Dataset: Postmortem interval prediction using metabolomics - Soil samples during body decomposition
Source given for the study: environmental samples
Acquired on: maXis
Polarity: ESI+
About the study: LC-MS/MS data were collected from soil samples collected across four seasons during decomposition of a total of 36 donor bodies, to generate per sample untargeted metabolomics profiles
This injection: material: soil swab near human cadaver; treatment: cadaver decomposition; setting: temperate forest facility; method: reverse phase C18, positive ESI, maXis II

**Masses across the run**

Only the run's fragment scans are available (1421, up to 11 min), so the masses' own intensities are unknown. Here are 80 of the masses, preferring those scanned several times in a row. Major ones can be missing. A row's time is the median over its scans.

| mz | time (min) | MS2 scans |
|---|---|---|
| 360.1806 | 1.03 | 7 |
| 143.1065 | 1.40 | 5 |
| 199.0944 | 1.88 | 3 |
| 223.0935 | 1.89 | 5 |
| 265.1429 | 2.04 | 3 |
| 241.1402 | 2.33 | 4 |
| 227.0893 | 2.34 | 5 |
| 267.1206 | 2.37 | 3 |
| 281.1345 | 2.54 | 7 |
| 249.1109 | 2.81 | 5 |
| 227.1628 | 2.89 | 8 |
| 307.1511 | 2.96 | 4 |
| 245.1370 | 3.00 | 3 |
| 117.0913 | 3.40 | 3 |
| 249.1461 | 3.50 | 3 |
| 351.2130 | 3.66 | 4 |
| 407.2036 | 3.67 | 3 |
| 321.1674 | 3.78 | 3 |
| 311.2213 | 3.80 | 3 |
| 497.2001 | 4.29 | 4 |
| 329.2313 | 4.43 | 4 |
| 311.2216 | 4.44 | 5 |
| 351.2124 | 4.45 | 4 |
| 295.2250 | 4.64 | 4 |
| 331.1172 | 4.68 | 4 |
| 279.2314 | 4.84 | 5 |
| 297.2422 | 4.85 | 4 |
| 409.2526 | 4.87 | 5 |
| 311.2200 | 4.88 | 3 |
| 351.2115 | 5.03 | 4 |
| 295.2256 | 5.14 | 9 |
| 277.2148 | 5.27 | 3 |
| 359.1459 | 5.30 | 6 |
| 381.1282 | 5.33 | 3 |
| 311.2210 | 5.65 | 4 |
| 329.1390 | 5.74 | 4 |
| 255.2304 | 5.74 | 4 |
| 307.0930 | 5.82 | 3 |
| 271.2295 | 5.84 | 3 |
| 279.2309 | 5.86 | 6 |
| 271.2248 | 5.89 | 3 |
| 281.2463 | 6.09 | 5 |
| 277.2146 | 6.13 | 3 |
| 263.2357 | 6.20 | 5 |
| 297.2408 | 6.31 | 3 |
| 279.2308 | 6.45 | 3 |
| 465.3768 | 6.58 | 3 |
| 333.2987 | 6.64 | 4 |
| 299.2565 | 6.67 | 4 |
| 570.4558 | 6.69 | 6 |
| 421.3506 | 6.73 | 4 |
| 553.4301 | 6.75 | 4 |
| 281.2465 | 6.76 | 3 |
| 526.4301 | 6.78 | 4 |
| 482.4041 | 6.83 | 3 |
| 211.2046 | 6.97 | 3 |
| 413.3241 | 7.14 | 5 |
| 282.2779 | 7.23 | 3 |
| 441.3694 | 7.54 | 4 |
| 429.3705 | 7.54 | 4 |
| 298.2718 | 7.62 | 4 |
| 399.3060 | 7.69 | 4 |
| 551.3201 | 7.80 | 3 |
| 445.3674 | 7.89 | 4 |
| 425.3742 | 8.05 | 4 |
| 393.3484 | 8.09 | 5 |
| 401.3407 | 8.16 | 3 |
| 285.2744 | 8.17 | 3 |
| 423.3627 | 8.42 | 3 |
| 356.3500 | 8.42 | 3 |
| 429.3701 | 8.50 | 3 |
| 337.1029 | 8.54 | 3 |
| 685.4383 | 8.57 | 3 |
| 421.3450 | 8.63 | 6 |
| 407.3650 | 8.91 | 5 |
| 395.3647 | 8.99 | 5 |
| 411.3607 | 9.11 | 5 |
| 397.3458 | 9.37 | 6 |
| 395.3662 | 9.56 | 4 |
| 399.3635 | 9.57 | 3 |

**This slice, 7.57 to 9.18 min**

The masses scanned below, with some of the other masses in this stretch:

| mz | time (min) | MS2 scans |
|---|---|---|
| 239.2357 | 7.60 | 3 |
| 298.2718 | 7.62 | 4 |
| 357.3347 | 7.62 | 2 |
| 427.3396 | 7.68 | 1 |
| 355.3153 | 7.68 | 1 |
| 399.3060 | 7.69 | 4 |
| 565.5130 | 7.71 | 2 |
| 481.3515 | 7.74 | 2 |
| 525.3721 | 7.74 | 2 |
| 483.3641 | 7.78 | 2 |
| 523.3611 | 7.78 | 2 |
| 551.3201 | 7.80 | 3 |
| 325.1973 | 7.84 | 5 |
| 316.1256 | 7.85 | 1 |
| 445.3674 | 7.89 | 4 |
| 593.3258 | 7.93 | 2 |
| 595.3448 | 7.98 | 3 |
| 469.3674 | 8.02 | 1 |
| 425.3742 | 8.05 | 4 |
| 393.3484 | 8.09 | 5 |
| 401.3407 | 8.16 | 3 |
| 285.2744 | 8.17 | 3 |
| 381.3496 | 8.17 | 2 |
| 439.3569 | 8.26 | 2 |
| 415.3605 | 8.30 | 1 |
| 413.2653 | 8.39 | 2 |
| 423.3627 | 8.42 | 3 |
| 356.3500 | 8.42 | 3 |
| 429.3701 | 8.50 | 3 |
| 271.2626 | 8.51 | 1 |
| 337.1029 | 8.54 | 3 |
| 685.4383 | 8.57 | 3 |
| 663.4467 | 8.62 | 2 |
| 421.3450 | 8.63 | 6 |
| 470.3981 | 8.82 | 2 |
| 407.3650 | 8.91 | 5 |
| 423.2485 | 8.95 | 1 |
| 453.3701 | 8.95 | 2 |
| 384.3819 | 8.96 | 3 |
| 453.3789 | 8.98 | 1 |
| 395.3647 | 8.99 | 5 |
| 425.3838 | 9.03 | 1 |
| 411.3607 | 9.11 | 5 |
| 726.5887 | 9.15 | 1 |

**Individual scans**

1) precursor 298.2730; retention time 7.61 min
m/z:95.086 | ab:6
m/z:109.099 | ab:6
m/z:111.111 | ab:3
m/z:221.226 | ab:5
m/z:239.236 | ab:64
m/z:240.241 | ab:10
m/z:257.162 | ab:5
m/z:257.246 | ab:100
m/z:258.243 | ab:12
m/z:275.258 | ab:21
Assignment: Composition C18H36NO2+; not identified further. Estimated probability 0.95.
Peaks: 95.086 C7H11+ | 221.226 C16H29+ (loss of C2H7NO2) | 239.236 C16H31O+ (loss of C2H5NO) | 257.246 C16H33O2+ (loss of C2H3N) | 258.243 C15H32NO2+ (loss of C3H4)

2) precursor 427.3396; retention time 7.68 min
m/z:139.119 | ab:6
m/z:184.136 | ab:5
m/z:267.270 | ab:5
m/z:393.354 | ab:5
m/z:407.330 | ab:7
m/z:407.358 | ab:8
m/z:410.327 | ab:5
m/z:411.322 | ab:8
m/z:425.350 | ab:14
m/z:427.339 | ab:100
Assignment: Precursor loses H2S to 393.354.

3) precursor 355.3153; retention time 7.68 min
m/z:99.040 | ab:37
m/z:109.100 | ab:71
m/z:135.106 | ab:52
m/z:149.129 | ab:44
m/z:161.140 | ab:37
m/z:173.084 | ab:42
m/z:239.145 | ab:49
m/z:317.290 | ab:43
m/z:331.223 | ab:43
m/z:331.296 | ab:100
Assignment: Low-mass fragments fit 161.140 C6H17N4O+.

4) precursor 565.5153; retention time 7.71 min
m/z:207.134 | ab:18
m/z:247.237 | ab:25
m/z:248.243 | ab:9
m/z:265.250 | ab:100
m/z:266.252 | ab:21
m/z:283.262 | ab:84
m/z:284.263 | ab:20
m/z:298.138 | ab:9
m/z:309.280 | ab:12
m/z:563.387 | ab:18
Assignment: Composition C36H69O4+; not identified further. Estimated probability 1.00. Class: Fatty Acyls.
Peaks: 265.250 C18H33O+ | 283.262 C18H35O2+ | 309.280 C20H37O2+

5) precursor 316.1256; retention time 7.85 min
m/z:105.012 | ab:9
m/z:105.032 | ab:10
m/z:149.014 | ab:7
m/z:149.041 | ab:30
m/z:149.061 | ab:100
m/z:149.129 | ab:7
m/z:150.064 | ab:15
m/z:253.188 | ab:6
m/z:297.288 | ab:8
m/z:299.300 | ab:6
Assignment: [M+H]+ of C18H18O5; best candidate, uncertain: Diethylene glycol dibenzoate, O=C(OCCOCCOC(=O)c1ccccc1)c1ccccc1. The selected precursor is its M+1 isotope peak. Estimated probability 0.60.

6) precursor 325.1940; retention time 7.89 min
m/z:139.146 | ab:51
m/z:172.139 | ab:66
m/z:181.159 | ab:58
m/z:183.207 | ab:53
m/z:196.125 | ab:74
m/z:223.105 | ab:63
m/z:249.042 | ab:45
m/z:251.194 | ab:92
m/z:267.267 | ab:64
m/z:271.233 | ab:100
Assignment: Precursor loses C2H2O3 to 251.194. Low-mass fragments fit 139.146 C10H19+.

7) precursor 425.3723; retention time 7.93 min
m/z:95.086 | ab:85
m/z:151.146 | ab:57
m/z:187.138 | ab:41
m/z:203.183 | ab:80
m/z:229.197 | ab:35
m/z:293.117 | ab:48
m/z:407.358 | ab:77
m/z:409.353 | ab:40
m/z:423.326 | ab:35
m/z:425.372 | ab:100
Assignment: Tentative composition C30H49O+. This scan alone may not settle the call. Much of the strong signal is not assigned to this ion.

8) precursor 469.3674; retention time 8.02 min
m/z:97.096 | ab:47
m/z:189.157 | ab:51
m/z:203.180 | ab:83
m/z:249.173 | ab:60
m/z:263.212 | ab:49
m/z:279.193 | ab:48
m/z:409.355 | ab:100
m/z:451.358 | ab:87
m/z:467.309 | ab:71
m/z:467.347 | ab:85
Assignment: Tentative composition C31H49O3+. This scan alone may not settle the call. Much of the strong signal is not assigned to this ion.

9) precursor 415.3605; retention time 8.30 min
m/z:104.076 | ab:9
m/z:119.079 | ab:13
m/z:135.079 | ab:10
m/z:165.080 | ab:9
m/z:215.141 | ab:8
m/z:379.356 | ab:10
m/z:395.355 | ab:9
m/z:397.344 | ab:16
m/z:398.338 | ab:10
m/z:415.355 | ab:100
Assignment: Precursor loses NH3 to 398.338, HF to 395.355.

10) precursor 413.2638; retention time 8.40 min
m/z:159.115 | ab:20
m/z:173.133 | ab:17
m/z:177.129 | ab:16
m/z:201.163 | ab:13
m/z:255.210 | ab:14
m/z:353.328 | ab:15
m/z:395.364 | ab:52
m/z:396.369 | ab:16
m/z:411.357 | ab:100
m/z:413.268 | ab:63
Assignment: Tentative composition C24H38NaO4+. This scan alone may not settle the call.

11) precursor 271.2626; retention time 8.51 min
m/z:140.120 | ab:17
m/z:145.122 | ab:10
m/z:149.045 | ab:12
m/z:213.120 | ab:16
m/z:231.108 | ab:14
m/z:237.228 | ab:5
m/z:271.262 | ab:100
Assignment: Tentative composition C17H35O2+.

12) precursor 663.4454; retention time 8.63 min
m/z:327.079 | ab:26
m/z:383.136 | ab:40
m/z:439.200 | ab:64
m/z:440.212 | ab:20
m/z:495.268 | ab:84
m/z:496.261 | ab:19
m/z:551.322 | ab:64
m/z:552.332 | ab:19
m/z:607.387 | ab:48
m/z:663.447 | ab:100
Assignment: Ion C42H64O4P+, likely [M+H]+ of C42H63O4P; structure open. This scan alone may not settle the call. Estimated probability 0.72.
Structure candidates for C42H63O4P [M+H]+, most likely first: Tris(2,4-di-tert-butylphenyl)phosphate, CC(C)(C)c1ccc(OP(=O)(Oc2ccc(C(C)(C)C)cc2C(C)(C)C)Oc2ccc(C(C)(C)C)cc2C(C)(C)C)c(C(C)(C)C)c1 (0.25) | tris(2,6-ditert-butylphenyl) phosphate, CC(C)(C)c1cccc(C(C)(C)C)c1OP(=O)(Oc1c(C(C)(C)C)cccc1C(C)(C)C)Oc1c(C(C)(C)C)cccc1C(C)(C)C (0.03) | other (0.72)
Peaks: 439.200 C26H32O4P+ | 495.268 C30H40O4P+ | 551.322 C34H48O4P+ | 607.387 C38H56O4P+ (loss of C4H8) | 663.447 C42H64O4P+ precursor

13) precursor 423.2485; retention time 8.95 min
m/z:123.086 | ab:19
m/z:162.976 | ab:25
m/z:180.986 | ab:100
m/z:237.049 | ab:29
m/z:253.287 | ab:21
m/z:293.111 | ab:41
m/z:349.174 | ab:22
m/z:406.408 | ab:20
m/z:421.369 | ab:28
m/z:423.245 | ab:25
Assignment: Tentative composition C20H40O7P+. This scan alone may not settle the call. Much of the strong signal is not assigned to this ion.

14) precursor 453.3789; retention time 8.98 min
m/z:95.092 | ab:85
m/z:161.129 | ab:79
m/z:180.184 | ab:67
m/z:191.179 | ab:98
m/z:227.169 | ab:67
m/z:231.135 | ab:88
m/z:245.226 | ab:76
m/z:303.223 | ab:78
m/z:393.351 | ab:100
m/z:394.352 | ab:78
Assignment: Candidate ion formulas, none certain: C25H49N4O3+ 0.10.

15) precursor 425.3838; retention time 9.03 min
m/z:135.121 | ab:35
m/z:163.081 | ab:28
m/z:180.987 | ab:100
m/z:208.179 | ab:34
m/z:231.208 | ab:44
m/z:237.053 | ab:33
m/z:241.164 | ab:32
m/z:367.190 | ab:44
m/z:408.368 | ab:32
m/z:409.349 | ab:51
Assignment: No confident match or formula.

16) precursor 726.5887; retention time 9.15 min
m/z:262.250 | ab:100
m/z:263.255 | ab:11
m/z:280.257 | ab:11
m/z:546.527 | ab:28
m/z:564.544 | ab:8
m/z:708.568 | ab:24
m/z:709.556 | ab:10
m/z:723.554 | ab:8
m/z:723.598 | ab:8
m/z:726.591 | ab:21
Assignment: Likely the lipid HexCer 36:2;O2 (C42H79NO8, [M+H]+). Estimated probability 0.74.
Peaks: 262.250 C18H32N+ | 546.527 C36H68NO2+ | 564.544 C40H70N+ | 708.568 C42H78NO7+ (loss of H2O) | 709.556 C42H77O8+ (loss of NH3) | 726.591 C42H80NO8+ precursor

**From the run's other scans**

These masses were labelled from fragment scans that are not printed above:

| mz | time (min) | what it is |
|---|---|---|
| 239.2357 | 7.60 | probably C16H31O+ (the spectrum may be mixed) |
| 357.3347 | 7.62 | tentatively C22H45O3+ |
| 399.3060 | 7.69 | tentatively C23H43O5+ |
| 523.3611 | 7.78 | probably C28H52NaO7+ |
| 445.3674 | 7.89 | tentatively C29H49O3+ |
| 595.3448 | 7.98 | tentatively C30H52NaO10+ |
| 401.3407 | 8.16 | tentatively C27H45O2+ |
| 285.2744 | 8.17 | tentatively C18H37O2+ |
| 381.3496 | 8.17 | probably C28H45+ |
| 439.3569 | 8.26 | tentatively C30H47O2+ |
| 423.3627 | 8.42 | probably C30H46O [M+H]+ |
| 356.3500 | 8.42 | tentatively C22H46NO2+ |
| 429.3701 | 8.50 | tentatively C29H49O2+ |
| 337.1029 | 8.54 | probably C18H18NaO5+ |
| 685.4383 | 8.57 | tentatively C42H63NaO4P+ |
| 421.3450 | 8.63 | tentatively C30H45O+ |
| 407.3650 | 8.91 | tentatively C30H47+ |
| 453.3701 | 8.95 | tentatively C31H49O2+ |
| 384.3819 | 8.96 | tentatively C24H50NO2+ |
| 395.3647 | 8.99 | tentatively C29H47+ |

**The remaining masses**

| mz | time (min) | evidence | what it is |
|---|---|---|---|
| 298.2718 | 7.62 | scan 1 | C18H36NO2+ |
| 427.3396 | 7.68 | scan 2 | unassigned |
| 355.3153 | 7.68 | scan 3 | unassigned |
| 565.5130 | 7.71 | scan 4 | C36H69O4+ |
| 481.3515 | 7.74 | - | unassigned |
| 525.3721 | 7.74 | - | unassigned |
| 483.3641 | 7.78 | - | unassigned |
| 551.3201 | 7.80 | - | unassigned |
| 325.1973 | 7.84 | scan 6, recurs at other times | unassigned (perhaps background, or a peak's tail) |
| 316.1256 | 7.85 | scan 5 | perhaps an isotope peak of C18H19O5+ |
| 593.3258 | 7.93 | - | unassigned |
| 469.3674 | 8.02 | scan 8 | tentatively C31H49O3+ (the spectrum may be mixed) |
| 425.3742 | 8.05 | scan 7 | tentatively C30H49O+ (the spectrum may be mixed) |
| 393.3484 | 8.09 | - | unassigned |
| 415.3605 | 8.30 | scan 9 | unassigned |
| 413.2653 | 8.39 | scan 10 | tentatively C24H38NaO4+ |
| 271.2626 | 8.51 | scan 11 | tentatively C17H35O2+ |
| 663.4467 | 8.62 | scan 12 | probably C42H63O4P [M+H]+ |
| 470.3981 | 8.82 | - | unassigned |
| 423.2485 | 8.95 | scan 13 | tentatively C20H40O7P+ (the spectrum may be mixed) |
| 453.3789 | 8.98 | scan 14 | unassigned |
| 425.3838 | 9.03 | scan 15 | unassigned |
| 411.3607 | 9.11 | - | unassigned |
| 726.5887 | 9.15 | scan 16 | likely HexCer 36:2;O2, C42H79NO8 [M+H]+ |